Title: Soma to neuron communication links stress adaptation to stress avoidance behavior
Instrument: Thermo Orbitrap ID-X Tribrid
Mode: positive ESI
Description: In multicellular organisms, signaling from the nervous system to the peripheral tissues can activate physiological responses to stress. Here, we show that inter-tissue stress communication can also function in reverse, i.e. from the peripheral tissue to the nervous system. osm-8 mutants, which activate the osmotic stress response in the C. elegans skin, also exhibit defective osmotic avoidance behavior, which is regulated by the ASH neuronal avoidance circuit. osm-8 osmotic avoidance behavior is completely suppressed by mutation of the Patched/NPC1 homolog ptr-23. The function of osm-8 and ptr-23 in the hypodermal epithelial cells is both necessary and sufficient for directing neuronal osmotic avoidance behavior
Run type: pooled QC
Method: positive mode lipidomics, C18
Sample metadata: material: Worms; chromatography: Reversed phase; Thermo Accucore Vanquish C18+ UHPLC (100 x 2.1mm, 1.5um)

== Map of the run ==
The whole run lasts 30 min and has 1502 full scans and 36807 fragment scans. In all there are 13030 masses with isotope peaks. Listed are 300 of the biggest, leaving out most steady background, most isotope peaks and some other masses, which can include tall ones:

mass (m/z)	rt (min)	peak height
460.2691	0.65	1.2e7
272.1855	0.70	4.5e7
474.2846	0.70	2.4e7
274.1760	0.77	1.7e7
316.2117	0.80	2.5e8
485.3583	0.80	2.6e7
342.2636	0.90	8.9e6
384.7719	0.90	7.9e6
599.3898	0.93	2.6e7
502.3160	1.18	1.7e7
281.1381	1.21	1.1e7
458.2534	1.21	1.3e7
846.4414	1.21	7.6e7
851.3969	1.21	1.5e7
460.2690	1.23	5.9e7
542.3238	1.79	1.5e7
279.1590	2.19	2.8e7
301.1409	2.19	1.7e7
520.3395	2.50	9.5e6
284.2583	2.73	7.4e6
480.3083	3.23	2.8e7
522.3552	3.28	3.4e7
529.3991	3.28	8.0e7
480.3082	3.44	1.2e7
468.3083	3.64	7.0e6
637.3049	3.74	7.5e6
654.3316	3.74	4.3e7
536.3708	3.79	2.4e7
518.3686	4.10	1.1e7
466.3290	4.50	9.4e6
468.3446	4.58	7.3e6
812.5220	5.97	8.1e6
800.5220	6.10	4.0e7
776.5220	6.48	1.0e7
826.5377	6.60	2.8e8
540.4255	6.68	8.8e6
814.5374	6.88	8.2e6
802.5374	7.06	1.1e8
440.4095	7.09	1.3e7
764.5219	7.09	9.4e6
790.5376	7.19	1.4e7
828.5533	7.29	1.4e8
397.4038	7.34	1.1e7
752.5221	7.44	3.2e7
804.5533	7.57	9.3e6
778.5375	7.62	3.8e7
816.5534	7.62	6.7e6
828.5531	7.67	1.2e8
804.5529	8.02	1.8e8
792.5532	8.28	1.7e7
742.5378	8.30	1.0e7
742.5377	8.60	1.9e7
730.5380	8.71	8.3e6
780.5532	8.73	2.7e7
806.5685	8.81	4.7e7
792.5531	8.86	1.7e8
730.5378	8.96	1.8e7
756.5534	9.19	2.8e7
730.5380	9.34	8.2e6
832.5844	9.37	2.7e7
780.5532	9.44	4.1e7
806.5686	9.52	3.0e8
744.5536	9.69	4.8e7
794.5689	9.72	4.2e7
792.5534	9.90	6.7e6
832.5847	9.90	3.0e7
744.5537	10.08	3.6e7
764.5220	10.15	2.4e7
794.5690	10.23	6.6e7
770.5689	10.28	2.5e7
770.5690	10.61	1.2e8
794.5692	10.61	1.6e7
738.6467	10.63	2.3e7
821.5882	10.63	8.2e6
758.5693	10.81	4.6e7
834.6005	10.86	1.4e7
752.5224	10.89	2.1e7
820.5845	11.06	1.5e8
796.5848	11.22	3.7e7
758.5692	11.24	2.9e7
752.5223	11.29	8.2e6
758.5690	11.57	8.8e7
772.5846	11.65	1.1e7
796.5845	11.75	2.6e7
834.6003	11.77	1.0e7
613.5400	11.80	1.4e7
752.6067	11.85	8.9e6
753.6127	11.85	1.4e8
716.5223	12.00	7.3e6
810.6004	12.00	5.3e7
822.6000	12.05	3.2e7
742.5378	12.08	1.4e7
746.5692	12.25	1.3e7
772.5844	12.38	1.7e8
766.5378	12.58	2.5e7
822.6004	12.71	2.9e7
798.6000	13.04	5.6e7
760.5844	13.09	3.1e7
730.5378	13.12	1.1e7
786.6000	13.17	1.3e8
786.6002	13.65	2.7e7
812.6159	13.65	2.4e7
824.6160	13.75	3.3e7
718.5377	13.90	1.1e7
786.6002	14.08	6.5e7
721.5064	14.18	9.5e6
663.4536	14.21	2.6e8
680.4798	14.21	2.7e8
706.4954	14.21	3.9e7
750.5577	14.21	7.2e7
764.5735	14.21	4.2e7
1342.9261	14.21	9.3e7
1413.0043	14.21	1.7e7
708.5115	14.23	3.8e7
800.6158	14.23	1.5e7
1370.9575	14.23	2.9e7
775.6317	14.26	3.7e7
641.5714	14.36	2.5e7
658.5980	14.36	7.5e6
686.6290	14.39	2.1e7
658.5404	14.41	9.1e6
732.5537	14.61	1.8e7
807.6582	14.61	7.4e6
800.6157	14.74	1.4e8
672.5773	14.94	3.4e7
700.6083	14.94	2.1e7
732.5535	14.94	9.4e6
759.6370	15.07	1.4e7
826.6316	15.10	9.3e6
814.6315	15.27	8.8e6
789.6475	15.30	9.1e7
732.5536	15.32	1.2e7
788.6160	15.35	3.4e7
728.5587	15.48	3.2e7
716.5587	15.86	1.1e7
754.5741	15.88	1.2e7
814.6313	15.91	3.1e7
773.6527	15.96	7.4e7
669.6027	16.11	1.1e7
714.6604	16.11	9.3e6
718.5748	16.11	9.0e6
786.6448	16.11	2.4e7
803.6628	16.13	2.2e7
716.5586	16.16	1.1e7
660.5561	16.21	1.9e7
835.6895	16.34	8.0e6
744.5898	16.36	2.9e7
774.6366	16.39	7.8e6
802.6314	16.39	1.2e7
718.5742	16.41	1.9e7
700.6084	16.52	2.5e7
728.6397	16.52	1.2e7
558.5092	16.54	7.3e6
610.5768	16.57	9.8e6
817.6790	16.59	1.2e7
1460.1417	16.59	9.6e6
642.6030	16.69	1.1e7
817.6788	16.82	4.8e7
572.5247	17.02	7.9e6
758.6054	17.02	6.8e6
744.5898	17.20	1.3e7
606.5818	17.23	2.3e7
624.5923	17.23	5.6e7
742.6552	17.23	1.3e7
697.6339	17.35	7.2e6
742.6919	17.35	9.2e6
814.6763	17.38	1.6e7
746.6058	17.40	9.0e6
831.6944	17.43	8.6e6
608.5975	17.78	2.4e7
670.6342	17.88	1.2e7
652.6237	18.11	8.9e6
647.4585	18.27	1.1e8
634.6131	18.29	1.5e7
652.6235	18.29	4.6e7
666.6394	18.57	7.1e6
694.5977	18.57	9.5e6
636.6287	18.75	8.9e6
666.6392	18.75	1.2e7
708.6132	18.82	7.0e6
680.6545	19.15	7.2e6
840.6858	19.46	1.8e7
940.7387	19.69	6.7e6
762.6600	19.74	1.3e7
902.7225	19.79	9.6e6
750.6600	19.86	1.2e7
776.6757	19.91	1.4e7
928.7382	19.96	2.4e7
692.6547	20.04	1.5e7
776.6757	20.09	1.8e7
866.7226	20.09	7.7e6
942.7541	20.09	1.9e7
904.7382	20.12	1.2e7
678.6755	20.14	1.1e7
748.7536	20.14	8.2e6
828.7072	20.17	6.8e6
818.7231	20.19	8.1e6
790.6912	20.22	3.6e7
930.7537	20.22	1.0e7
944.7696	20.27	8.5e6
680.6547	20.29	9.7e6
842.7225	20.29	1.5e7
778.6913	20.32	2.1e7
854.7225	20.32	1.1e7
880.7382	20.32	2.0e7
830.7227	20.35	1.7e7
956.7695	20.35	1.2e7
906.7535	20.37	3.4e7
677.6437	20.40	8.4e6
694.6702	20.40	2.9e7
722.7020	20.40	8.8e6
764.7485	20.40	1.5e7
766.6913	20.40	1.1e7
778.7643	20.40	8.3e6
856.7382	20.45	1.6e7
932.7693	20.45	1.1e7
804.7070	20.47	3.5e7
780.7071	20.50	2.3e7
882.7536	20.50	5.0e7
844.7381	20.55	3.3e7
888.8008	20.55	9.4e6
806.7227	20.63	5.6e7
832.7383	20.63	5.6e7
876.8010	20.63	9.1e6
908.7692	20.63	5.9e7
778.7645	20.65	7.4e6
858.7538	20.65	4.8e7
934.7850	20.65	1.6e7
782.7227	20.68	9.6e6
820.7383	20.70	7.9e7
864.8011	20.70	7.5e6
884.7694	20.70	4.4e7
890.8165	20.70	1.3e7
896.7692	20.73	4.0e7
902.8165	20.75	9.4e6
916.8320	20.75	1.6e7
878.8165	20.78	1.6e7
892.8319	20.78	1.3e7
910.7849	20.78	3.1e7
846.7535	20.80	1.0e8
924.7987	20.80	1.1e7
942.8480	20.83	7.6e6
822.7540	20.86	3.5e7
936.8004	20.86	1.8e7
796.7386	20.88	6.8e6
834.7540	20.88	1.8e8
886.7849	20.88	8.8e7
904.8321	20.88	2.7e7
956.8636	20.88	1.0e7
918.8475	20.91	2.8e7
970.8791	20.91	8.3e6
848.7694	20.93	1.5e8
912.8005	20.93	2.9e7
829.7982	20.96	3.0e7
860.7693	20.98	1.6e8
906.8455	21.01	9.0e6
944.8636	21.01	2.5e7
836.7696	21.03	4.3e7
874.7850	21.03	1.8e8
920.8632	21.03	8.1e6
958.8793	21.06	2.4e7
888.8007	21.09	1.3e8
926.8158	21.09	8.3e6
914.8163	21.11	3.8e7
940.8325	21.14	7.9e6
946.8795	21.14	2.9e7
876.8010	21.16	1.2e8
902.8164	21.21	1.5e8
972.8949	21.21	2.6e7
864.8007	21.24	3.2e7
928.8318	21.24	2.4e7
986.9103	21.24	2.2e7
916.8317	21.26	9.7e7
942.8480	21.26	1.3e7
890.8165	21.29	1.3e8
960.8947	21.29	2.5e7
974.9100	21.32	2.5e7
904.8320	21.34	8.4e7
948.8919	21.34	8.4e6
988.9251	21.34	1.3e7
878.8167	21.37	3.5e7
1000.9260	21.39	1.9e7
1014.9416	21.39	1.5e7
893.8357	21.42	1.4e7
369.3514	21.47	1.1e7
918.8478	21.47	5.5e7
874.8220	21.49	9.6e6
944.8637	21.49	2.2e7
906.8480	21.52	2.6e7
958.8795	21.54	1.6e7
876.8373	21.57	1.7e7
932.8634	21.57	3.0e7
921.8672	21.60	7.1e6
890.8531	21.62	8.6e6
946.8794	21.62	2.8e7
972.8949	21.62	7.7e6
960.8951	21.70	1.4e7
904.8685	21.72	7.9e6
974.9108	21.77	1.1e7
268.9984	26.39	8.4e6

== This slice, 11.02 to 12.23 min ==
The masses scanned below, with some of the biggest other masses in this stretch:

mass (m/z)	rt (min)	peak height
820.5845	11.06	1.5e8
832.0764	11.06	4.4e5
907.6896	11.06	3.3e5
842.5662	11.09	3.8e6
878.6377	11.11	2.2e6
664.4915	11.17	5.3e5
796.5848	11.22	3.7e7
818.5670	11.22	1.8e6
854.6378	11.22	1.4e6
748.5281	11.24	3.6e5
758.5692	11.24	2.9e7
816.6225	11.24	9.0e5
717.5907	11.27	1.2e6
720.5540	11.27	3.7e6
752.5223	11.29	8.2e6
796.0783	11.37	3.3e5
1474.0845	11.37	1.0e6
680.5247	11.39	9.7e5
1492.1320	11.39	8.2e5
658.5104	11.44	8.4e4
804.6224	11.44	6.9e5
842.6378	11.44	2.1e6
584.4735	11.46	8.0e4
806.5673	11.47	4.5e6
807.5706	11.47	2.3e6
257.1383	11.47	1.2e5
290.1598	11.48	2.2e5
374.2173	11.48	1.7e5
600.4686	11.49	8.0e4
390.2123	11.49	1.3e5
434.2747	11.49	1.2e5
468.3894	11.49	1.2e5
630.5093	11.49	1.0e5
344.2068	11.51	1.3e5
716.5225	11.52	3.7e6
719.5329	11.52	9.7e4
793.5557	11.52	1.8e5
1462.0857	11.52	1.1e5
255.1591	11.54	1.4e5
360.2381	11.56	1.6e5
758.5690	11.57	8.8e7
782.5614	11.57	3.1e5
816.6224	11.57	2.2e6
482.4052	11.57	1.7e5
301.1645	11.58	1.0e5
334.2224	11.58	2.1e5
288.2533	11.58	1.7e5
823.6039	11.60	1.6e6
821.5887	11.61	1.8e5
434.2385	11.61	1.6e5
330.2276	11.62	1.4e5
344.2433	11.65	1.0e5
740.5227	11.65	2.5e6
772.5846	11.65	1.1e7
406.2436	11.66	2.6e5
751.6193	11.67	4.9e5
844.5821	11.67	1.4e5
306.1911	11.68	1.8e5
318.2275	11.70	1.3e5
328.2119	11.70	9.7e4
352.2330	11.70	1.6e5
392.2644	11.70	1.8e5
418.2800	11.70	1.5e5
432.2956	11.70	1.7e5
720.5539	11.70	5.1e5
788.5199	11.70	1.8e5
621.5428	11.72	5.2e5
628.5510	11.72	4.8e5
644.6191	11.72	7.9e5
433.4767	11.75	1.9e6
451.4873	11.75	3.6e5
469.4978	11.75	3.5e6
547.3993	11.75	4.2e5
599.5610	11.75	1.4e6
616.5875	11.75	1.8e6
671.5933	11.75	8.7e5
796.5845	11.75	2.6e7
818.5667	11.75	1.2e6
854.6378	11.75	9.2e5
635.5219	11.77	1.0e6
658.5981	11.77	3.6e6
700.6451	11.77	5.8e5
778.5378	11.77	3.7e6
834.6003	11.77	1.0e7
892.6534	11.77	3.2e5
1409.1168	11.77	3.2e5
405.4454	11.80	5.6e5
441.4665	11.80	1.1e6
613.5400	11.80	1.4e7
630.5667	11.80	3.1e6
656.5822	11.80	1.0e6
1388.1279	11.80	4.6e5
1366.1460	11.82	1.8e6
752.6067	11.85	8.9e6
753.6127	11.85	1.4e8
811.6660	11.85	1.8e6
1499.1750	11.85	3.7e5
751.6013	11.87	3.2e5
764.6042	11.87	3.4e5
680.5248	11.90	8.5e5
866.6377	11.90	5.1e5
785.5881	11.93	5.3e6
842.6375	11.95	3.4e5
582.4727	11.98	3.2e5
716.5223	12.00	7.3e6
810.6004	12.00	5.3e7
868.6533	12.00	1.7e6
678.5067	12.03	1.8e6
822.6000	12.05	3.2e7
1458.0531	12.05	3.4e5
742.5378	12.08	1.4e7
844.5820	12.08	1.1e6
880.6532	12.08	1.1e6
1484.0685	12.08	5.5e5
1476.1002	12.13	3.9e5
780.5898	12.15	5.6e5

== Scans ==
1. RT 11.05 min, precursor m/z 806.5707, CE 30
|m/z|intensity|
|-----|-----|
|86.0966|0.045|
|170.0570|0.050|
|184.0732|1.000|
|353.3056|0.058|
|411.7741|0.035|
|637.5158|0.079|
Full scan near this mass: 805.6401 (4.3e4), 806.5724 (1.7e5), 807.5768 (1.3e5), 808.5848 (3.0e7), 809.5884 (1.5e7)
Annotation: Lipid: PC 38:6 (C46H80NO8P, [M+H]+).
Peak formulas, by exact mass:
637.5158 C35H74O7P+
184.0732 C5H15NO4P+
170.0570 C4H13NO4P+
86.0966 C5H12N+

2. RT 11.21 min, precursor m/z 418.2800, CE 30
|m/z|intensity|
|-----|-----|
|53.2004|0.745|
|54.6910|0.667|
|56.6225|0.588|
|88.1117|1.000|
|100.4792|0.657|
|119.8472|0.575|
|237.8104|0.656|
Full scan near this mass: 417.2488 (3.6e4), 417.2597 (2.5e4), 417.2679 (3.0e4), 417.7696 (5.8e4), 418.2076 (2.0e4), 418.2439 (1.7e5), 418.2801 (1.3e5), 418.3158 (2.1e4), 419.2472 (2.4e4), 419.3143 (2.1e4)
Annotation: Best ion formula, uncertain: C21H40NO7+. This ion alone may not settle the call. Some main peaks are unassigned, so the spectrum may be mixed. The spectrum may be mixed.

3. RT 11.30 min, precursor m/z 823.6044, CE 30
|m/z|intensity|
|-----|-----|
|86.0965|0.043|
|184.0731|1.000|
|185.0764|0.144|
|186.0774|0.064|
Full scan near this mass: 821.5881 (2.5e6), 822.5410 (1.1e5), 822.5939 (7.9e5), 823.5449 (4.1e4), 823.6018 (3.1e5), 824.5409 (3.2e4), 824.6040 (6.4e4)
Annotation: Best ion formula, uncertain: C47H85NO8P+.

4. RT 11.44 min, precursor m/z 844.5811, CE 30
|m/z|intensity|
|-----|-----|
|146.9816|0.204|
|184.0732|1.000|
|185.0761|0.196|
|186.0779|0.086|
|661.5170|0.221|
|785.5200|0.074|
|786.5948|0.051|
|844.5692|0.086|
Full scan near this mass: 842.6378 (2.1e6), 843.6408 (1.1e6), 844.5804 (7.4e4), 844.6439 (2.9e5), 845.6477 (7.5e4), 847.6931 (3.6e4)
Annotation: Ion formula C47H84NNaO8P+; adduct and structure open. Confidence 0.95. Class: Glycerophospholipids. This scan alone may not settle the call. The spectrum may be mixed.
Peak formulas, by exact mass:
146.9816 C2H5NaO4P+

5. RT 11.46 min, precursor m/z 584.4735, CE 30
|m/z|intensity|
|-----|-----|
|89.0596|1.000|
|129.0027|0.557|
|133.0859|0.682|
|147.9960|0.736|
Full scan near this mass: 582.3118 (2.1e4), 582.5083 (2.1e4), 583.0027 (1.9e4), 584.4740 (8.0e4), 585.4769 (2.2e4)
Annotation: C30H66NO9+; most likely C30H62O9 as [M+NH4]+. No structure assigned. Confidence 0.71.
Peak formulas, by exact mass:
133.0859 C6H13O3+
89.0596 C4H9O2+
Candidates for C30H62O9 [M+NH4]+, with the chance of each:
CCCCCCCCCCCCCCOCCOCCOCCOCCOCCOCCOCCOCCO 26%
something else 74%

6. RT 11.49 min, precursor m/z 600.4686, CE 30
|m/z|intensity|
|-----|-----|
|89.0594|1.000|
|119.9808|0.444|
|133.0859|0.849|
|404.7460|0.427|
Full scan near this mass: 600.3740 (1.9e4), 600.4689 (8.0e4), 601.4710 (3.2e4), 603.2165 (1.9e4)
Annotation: Likely Polidocanol, CCCCCCCCCCCCOCCOCCOCCOCCOCCOCCOCCOCCOCCO or a close isomer (C30H62O10, [M+NH4]+). This scan alone may not settle the call. Confidence 0.84.
Peak formulas, by exact mass:
133.0859 C6H13O3+
89.0594 C4H9O2+
Candidates for C30H62O10 [M+NH4]+, with the chance of each:
Polidocanol, CCCCCCCCCCCCOCCOCCOCCOCCOCCOCCOCCOCCOCCO 39%
CCCCCCOCCOCCOCCOCCOCCOCCOCCOCCOCCOCCCCCC 8%
CCCCCCCOCCOCCOCCOCCOCCOCCOCCOCCOCCOCCCCC 8%
CCCCCCCCOCCOCCOCCOCCOCCOCCOCCOCCOCCOCCCC 3%
something else 42%

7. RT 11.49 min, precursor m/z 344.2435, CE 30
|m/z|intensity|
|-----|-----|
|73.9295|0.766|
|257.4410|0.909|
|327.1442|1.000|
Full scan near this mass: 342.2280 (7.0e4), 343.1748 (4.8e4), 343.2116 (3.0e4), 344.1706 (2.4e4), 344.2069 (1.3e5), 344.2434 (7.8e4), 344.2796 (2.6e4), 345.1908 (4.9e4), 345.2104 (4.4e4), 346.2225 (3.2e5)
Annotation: Best ion formula, uncertain: C18H34NO5+. This scan alone may not settle the call. Some main peaks are unassigned, so the spectrum may be mixed. The spectrum may be mixed.

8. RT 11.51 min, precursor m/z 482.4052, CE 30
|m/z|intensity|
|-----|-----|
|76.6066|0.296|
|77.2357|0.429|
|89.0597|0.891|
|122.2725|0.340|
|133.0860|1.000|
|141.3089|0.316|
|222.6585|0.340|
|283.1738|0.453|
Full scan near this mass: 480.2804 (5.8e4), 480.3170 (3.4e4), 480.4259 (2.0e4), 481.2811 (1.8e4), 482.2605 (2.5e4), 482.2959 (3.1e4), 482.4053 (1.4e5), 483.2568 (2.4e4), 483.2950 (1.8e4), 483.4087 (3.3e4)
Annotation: C25H56NO7+; most likely C25H52O7 as [M+NH4]+. No structure assigned. Confidence 0.98.
Peak formulas, by exact mass:
283.1738 C12H27O7+

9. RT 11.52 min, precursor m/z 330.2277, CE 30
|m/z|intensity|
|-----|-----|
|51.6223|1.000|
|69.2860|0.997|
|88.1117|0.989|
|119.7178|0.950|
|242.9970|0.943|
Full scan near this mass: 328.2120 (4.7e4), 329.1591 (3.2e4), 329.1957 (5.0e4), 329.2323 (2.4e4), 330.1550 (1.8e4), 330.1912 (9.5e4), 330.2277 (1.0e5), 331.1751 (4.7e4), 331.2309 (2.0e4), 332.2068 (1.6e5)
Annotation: Best ion formula, uncertain: C17H32NO5+. This scan alone may not settle the call. Some main peaks are unassigned, so the spectrum may be mixed. The spectrum may be mixed.

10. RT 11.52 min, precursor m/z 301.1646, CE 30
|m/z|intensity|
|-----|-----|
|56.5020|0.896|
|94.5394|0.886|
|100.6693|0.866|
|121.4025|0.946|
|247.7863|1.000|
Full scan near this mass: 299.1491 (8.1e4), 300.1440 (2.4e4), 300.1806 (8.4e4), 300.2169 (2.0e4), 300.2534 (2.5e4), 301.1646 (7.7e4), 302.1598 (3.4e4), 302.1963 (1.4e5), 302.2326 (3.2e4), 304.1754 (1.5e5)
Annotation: Best ion formula, uncertain: C15H25O6+. This ion alone may not settle the call. Some main peaks are unassigned, so the spectrum may be mixed.

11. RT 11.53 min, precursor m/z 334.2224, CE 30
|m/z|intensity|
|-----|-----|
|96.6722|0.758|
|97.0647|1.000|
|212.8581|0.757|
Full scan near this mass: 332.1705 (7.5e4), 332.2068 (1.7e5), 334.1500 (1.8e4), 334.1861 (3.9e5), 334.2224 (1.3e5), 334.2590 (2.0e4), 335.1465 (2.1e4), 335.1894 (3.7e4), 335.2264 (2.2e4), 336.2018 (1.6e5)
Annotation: Ion formula C16H32NO6+; adduct and structure open. This scan alone may not settle the call. Some main peaks are unassigned, so the spectrum may be mixed. The spectrum may be mixed.

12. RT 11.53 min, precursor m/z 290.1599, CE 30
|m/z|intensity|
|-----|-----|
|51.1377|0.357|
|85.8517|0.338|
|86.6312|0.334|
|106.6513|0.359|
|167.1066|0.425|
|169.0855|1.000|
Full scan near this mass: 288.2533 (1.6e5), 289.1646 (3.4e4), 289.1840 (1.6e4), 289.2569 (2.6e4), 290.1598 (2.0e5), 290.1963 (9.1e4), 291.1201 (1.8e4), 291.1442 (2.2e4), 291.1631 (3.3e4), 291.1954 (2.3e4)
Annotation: C13H24NO6+; most likely C13H20O6 as [M+NH4]+. No structure assigned. This scan alone may not settle the call. Confidence 0.79.
Peak formulas, by exact mass:
169.0855 C9H13O3+
167.1066 C10H15O2+

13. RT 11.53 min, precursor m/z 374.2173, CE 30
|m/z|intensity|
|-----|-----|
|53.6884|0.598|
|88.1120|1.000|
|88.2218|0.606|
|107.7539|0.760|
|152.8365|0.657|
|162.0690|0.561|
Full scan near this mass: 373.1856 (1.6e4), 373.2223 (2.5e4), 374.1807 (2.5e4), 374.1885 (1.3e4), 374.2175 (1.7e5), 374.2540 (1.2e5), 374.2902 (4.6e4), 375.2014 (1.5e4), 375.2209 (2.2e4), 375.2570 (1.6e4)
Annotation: Best ion formula, uncertain: C18H32NO7+. This scan alone may not settle the call. Some main peaks are unassigned, so the spectrum may be mixed. The spectrum may be mixed.

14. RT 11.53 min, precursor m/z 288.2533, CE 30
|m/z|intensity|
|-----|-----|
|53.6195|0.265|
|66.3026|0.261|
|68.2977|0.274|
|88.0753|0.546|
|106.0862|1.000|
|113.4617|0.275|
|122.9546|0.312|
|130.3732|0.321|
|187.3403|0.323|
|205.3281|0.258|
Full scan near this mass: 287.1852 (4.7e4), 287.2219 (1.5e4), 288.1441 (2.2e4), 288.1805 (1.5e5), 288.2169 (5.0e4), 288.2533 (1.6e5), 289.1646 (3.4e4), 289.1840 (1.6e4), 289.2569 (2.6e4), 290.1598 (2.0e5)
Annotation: Ion formula C16H34NO3+; adduct and structure open. Some main peaks are unassigned, so the spectrum may be mixed. The spectrum may be mixed.

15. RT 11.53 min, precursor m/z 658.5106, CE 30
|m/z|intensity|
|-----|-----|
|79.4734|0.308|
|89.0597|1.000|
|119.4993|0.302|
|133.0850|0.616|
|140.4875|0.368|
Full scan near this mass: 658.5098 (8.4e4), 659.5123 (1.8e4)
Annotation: Best ion formula, uncertain: C33H72NO11+. Confidence 0.61.
Peak formulas, by exact mass:
133.0850 C6H13O3+
89.0597 C4H9O2+
Candidates for C33H68O11 [M+NH4]+, with the chance of each:
C13-Alcohol-10-ethoxylate, CCCCCCCCCCCCCOCCOCCOCCOCCOCCOCCOCCOCCOCCOCCO 10%
something else 90%

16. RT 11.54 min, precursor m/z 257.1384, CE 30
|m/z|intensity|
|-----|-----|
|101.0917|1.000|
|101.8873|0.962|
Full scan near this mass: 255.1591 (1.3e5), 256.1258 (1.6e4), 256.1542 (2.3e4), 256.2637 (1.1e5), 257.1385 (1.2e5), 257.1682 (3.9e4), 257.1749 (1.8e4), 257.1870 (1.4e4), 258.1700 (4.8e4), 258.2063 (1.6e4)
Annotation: Best ion formula, uncertain: C13H21O5+. This ion alone may not settle the call.

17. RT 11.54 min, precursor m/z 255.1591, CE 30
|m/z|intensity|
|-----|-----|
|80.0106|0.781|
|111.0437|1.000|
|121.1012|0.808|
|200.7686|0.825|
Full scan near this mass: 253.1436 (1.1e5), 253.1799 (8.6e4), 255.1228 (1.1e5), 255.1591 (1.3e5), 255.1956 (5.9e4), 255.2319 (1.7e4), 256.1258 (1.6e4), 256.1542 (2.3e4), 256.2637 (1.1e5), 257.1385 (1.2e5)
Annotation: Best ion formula, uncertain: C14H23O4+. This scan alone may not settle the call. Confidence 0.71. The spectrum may be mixed.
Peak formulas, by exact mass:
121.1012 C9H13+
111.0437 C6H7O2+

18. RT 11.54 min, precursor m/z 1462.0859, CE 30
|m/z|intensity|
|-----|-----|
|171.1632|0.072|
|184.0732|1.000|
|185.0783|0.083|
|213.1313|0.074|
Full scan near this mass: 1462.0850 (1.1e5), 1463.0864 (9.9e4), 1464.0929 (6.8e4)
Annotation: Tentatively the lipid PC 31:0 (C39H78NO8P, [2M+Na]+). This ion alone may not settle the call. Confidence 0.64.

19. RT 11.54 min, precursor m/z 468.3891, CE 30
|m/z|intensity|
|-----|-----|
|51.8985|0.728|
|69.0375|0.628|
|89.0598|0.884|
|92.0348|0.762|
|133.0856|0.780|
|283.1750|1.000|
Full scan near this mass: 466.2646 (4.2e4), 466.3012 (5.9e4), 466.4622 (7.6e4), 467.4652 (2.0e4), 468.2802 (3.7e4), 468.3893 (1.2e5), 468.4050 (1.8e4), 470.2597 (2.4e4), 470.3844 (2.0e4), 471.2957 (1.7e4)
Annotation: Best ion formula, uncertain: C24H54NO7+. Confidence 0.60.
Peak formulas, by exact mass:
283.1750 C12H27O7+

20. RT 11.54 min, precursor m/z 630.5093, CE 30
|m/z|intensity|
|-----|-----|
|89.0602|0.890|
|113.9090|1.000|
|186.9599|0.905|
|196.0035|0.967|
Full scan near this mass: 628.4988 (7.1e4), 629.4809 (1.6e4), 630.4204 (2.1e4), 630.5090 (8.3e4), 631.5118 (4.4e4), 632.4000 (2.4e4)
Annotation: Best ion formula, uncertain: C39H68NO5+. This scan alone may not settle the call. Some main peaks are unassigned, so the spectrum may be mixed.

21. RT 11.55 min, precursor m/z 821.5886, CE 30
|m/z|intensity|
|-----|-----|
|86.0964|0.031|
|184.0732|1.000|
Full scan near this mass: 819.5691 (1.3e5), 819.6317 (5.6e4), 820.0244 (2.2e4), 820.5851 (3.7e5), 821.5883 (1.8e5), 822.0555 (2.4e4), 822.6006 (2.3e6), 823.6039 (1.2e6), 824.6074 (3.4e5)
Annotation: Best ion formula, uncertain: C47H83NO8P+.

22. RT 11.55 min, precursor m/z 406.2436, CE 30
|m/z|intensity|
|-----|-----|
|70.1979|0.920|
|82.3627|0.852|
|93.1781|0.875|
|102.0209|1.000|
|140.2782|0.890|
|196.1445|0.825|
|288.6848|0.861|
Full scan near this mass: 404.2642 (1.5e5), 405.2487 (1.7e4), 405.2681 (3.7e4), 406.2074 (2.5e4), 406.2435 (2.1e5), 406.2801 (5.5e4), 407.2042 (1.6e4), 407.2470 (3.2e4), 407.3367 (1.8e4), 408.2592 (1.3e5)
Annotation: Best ion formula, uncertain: C19H36NO8+. This scan alone may not settle the call. Some main peaks are unassigned, so the spectrum may be mixed.

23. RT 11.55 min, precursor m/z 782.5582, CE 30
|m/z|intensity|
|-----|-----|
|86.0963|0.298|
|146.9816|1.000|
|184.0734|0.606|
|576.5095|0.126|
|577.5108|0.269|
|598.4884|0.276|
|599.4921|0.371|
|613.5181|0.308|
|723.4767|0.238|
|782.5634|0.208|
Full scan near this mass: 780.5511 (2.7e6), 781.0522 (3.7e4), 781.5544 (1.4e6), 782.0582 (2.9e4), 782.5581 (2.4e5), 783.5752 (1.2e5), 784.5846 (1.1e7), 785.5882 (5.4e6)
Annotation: Small ions: 86.0963 C5H12N+.

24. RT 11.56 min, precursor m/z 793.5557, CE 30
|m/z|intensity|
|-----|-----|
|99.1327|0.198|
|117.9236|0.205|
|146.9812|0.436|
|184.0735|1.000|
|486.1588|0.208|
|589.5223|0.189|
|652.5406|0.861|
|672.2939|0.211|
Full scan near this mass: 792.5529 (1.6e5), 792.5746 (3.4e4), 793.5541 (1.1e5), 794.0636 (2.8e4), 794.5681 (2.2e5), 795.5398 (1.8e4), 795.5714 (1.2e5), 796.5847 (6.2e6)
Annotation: Ion formula C45H79NO8P+; adduct and structure open. The selected precursor is its M+1 isotope peak. Confidence 0.94.

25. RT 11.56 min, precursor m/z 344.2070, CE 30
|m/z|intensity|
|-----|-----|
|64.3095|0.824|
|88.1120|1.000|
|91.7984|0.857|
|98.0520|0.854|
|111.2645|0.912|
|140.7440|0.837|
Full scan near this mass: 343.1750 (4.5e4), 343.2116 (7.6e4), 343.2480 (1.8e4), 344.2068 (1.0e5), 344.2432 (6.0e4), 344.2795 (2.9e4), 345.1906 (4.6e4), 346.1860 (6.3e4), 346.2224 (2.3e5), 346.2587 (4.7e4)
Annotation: Best ion formula, uncertain: C17H30NO6+. This scan alone may not settle the call. Some main peaks are unassigned, so the spectrum may be mixed.

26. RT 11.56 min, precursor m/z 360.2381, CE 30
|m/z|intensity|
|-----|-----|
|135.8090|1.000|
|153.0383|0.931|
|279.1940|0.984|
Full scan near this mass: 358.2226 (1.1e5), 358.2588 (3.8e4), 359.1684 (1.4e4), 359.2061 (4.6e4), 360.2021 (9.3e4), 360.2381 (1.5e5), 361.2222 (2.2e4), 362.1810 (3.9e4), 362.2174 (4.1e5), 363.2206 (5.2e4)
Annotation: Best ion formula, uncertain: C18H34NO6+. This ion alone may not settle the call. Confidence 0.87.
Peak formulas, by exact mass:
279.1940 C17H27O3+
153.0383 C4H9O6+

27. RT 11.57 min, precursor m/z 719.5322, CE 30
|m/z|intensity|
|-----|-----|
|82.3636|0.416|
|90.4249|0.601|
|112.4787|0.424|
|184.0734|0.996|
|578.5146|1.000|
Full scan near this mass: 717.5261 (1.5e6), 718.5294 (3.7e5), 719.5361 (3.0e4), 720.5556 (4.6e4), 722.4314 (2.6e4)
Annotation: Best ion formula, uncertain: C38H76N2O8P+. This ion alone may not settle the call. Confidence 0.80.
Peak formulas, by exact mass:
578.5146 C36H68NO4+
184.0734 C5H15NO4P+

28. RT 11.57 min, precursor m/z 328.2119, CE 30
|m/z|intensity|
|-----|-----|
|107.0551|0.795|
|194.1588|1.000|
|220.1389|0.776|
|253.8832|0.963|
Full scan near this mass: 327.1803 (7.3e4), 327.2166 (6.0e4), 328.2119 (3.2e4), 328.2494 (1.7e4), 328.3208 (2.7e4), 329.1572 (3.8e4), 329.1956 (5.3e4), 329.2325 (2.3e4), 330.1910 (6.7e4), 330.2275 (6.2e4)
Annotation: Best ion formula, uncertain: C17H30NO5+. This ion alone may not settle the call. Some main peaks are unassigned, so the spectrum may be mixed. The spectrum may be mixed.

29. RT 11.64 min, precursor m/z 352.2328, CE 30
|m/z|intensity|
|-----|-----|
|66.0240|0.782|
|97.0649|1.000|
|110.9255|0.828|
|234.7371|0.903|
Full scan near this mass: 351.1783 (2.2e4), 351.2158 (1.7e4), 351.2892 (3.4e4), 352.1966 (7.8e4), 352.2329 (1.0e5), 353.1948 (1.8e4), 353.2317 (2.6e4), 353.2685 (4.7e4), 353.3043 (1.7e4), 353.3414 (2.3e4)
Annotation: Best ion formula, uncertain: C16H34NO7+. This ion alone may not settle the call. Some main peaks are unassigned, so the spectrum may be mixed.

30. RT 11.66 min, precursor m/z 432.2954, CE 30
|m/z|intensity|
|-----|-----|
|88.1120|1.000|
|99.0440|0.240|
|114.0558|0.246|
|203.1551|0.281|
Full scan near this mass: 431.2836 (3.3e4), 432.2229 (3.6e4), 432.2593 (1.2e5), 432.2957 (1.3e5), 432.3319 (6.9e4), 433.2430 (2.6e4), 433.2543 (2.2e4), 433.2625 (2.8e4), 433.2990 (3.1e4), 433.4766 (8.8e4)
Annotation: Best ion formula, uncertain: C22H42NO7+. This scan alone may not settle the call. Confidence 0.71. The spectrum may be mixed.
Peak formulas, by exact mass:
99.0440 C5H7O2+
88.1120 C5H14N+

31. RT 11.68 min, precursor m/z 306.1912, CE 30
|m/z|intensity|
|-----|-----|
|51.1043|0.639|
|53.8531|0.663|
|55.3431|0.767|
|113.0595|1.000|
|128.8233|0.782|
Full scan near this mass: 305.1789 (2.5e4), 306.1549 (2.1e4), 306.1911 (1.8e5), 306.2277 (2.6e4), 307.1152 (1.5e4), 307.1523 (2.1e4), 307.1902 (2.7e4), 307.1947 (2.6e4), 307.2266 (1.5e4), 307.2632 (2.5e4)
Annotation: Best ion formula, uncertain: C14H28NO6+. This scan alone may not settle the call. Some main peaks are unassigned, so the spectrum may be mixed.

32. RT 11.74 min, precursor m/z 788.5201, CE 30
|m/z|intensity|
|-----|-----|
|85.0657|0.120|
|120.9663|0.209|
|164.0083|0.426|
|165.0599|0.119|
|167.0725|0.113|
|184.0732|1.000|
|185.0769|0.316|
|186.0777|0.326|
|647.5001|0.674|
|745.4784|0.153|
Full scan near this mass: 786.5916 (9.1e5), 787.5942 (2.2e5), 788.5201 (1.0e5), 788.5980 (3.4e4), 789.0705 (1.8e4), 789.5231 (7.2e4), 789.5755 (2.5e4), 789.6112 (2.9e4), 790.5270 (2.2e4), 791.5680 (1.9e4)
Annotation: Best ion formula, uncertain: C43H76NNaO8P+. Confidence 0.66.
Peak formulas, by exact mass:
745.4784 C41H71NaO8P+
167.0725 C12H9N+•
164.0083 C2H8NNaO4P+

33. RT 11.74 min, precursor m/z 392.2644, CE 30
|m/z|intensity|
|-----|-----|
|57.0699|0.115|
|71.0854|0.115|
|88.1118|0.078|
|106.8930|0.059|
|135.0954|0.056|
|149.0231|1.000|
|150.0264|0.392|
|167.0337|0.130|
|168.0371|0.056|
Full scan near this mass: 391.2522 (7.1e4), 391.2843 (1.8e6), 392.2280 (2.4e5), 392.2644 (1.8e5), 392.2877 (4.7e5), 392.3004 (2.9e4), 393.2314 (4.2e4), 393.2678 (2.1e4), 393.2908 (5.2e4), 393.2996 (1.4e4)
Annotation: Small ions: 88.1118 C5H14N+, 71.0854 C5H11+, 57.0699 C4H9+. The spectrum may be mixed.

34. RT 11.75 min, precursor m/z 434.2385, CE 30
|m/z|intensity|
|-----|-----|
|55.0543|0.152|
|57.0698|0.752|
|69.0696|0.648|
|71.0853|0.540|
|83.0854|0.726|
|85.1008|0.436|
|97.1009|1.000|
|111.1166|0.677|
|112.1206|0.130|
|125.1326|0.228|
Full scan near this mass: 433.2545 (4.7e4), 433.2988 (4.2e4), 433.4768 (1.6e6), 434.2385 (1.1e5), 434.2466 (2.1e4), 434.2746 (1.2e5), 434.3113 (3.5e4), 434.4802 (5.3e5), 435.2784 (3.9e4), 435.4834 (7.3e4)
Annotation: Ranked ion formulas (unconfirmed): C20H36NO9+ 0.91. Under C20H36NO9+: assigned product ions: 125.1326 C9H17+, 111.1166 C8H15+, 97.1009 C7H13+, 85.1008 C6H13+, 83.0854 C6H11+, 71.0853 C5H11+, 69.0696 C5H9+, 57.0698 C4H9+, 55.0543 C4H7+. The spectrum may be mixed.

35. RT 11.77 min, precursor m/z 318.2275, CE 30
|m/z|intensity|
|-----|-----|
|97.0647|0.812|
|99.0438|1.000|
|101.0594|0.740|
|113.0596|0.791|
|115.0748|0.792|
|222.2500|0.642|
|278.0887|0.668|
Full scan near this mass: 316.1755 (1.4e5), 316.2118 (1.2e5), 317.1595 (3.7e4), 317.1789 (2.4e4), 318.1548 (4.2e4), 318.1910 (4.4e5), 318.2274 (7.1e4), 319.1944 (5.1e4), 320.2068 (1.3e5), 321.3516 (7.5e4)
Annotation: Best ion formula, uncertain: C16H32NO5+. Confidence 0.57. The spectrum may be mixed.
Peak formulas, by exact mass:
115.0748 C6H11O2+
113.0596 C6H9O2+
101.0594 C5H9O2+
99.0438 C5H7O2+
97.0647 C6H9O+

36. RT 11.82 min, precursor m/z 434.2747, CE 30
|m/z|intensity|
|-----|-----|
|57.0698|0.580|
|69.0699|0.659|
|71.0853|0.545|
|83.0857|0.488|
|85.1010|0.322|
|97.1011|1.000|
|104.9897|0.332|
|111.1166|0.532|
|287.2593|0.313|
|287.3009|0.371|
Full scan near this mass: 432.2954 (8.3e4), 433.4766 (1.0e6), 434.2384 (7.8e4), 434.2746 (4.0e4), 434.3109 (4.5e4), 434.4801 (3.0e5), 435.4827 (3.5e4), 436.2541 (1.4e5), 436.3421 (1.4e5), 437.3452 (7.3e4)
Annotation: Best ion formula, uncertain: C21H40NO8+. The call may need more than this one scan. Confidence 0.72. The spectrum may be mixed.
Peak formulas, by exact mass:
287.2593 C20H33N+•
111.1166 C8H15+
97.1011 C7H13+
85.1010 C6H13+
83.0857 C6H11+
71.0853 C5H11+
69.0699 C5H9+
57.0698 C4H9+

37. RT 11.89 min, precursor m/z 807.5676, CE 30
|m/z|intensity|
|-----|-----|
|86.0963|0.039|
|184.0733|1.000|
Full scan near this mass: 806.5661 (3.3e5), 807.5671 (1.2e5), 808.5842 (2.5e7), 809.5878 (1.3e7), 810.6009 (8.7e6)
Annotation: Best ion formula, uncertain: C44H82NNaO8P+. Confidence 0.81. Class: Glycerophospholipids. The selected precursor is its M+1 isotope peak.

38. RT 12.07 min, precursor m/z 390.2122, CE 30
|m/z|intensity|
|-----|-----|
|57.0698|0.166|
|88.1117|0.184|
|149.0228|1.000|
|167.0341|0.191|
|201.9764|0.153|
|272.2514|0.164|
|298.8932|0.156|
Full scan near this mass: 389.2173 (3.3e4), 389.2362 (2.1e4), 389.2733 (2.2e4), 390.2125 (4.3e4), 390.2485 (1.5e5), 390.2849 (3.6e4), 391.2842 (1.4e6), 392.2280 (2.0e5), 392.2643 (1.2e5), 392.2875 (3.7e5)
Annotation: Small ions: 88.1117 C5H14N+, 57.0698 C4H9+. The spectrum may be mixed.

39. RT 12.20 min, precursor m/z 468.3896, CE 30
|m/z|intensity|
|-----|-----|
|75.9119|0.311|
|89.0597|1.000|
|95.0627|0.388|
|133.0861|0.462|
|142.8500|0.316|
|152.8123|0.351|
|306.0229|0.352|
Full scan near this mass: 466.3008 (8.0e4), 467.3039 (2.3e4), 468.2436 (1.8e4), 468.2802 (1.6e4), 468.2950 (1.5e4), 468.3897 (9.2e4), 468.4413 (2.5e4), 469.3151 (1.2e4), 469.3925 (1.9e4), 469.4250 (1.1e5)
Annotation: Best ion formula, uncertain: C24H54NO7+. This scan alone may not settle the call. Some main peaks are unassigned, so the spectrum may be mixed.

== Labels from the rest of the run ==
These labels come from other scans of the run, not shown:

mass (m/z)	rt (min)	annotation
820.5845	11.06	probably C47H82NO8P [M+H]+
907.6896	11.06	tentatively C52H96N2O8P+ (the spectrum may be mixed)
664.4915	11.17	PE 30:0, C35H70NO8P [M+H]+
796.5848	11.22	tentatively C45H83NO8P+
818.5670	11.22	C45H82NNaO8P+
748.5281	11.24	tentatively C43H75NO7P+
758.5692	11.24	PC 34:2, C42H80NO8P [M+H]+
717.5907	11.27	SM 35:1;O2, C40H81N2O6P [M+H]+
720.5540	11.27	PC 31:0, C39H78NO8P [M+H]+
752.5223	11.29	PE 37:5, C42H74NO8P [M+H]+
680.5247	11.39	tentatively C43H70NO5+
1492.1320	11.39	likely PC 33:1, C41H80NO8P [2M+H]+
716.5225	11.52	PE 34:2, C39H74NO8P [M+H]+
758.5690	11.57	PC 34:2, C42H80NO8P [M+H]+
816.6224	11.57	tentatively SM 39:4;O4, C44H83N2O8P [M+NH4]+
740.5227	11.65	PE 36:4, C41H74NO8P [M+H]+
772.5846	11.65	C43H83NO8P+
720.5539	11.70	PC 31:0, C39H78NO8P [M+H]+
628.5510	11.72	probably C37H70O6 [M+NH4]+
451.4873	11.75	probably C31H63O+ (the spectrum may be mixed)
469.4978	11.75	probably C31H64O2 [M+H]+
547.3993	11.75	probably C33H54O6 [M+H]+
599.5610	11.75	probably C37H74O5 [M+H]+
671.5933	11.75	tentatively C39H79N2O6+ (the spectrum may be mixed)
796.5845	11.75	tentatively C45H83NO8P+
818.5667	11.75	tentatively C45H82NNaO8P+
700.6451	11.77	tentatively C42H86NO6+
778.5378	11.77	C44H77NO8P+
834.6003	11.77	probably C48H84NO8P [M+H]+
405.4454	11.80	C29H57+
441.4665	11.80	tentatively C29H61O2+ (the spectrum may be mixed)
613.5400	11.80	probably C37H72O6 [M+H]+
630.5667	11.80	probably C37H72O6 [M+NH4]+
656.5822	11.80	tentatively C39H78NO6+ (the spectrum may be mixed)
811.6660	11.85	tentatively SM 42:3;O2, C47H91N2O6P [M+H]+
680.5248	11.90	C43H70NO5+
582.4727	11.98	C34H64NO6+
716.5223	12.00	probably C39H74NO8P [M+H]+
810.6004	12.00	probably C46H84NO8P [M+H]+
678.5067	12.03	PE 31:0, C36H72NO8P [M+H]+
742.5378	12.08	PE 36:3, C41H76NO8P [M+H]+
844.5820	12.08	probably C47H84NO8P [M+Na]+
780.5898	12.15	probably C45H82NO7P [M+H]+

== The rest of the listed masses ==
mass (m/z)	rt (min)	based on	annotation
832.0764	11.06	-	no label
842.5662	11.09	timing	probably [M+Na]+ of the molecule that gives 820.5845 (C47H82NO8P)
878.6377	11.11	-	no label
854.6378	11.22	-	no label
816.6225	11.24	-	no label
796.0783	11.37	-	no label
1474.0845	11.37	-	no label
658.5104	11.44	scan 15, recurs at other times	tentatively C33H72NO11+ (perhaps background, or a peak's tail)
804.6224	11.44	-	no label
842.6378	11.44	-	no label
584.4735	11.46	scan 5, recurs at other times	probably C30H62O9 [M+NH4]+ (perhaps background, or a peak's tail)
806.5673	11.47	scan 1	PC 38:6, C46H80NO8P [M+H]+
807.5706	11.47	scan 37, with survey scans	probably an isotope peak of 806.5673
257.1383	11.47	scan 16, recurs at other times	tentatively C13H21O5+ (perhaps background, or a peak's tail)
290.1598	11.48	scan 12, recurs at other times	probably C13H20O6 [M+NH4]+ (perhaps background, or a peak's tail)
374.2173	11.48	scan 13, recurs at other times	tentatively C18H32NO7+ (the spectrum may be mixed) (perhaps background, or a peak's tail)
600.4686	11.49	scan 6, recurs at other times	likely Polidocanol or an isomer, C30H62O10 [M+NH4]+, usually a lab contaminant (perhaps background, or a peak's tail)
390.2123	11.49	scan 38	no label
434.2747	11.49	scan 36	tentatively C21H40NO8+ (the spectrum may be mixed)
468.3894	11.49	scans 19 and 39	tentatively C24H54NO7+
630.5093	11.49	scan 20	tentatively C39H68NO5+ (the spectrum may be mixed)
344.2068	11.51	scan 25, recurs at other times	tentatively C17H30NO6+ (the spectrum may be mixed) (perhaps background, or a peak's tail)
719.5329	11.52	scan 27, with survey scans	probably an isotope peak of 716.5225, and not the ion that its scan alone suggests
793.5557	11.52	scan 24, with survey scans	probably an isotope peak of 792.5533
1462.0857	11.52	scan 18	tentatively PC 31:0, C39H78NO8P [2M+Na]+
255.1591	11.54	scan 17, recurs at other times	tentatively C14H23O4+ (the spectrum may be mixed) (perhaps background, or a peak's tail)
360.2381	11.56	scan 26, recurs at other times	tentatively C18H34NO6+ (perhaps background, or a peak's tail)
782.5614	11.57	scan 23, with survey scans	probably an isotope peak of 780.5510
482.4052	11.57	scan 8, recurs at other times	probably C25H52O7 [M+NH4]+ (perhaps background, or a peak's tail)
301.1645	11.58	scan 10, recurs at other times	tentatively C15H25O6+ (the spectrum may be mixed) (perhaps background, or a peak's tail)
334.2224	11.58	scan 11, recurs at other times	probably C16H32NO6+ (the spectrum may be mixed) (perhaps background, or a peak's tail)
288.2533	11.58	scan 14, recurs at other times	probably C16H34NO3+ (the spectrum may be mixed) (perhaps background, or a peak's tail)
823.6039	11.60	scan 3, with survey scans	probably an isotope peak of 822.6005
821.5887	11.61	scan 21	perhaps an isotope peak of C47H83NO8P+
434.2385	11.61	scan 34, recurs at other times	no label (perhaps background, or a peak's tail)
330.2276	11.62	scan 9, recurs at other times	tentatively C17H32NO5+ (the spectrum may be mixed) (perhaps background, or a peak's tail)
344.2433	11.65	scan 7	tentatively C18H34NO5+ (the spectrum may be mixed)
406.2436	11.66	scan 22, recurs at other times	tentatively C19H36NO8+ (the spectrum may be mixed) (perhaps background, or a peak's tail)
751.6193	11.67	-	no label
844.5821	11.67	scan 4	probably C47H84NNaO8P+ (the spectrum may be mixed)
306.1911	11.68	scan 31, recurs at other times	tentatively C14H28NO6+ (the spectrum may be mixed) (perhaps background, or a peak's tail)
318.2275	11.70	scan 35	tentatively C16H32NO5+ (the spectrum may be mixed)
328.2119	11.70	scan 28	tentatively C17H30NO5+ (the spectrum may be mixed)
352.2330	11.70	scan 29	tentatively C16H34NO7+ (the spectrum may be mixed)
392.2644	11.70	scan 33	no label
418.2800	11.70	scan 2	tentatively C21H40NO7+ (the spectrum may be mixed)
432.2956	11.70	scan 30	tentatively C22H42NO7+ (the spectrum may be mixed)
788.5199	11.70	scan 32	tentatively C43H76NNaO8P+
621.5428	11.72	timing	probably [M+Na]+ of the molecule that gives 599.5610 (C37H74O5)
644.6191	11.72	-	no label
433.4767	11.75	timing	probably [M+H-2H2O]+ of the molecule that gives 469.4978 (C31H64O2)
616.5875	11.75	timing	probably [M+NH4]+ of the molecule that gives 599.5610 (C37H74O5)
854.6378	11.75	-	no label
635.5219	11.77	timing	probably [M+Na]+ of the molecule that gives 613.5400 (C37H72O6)
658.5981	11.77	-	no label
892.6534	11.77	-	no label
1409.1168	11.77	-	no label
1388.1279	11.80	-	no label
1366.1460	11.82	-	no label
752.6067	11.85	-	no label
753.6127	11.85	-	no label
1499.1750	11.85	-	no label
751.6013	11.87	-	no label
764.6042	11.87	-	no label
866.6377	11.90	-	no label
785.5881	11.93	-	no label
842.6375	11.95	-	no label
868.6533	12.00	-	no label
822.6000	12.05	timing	probably [M+H]+ of the molecule that gives 844.5820 (C47H84NO8P)
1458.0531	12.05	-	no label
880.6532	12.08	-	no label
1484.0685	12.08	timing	probably [2M+H]+ of the molecule that gives 742.5378 (PE 36:3)
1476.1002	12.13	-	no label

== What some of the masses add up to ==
- At 11.06 min, 2 masses probably come from one molecule, C47H82NO8P: 820.5845 [M+H]+ and 842.5662 [M+Na]+.
- At 11.75 min, 2 masses probably come from one molecule, C31H64O2: 469.4978 [M+H]+ and 433.4767 [M+H-2H2O]+.
- At 11.75 min, 3 masses probably come from one molecule, C37H74O5: 599.5610 [M+H]+, 621.5428 [M+Na]+ and 616.5875 [M+NH4]+.
- At 11.80 min, 2 masses probably come from one molecule, C37H72O6: 613.5400 [M+H]+ and 635.5219 [M+Na]+.
- At 12.08 min, 2 masses probably come from one molecule, PE 36:3 (C41H76NO8P): 742.5378 [M+H]+ and 1484.0685 [2M+H]+.
- At 12.08 min, 2 masses probably come from one molecule, C47H84NO8P: 844.5820 [M+Na]+ and 822.6000 [M+H]+.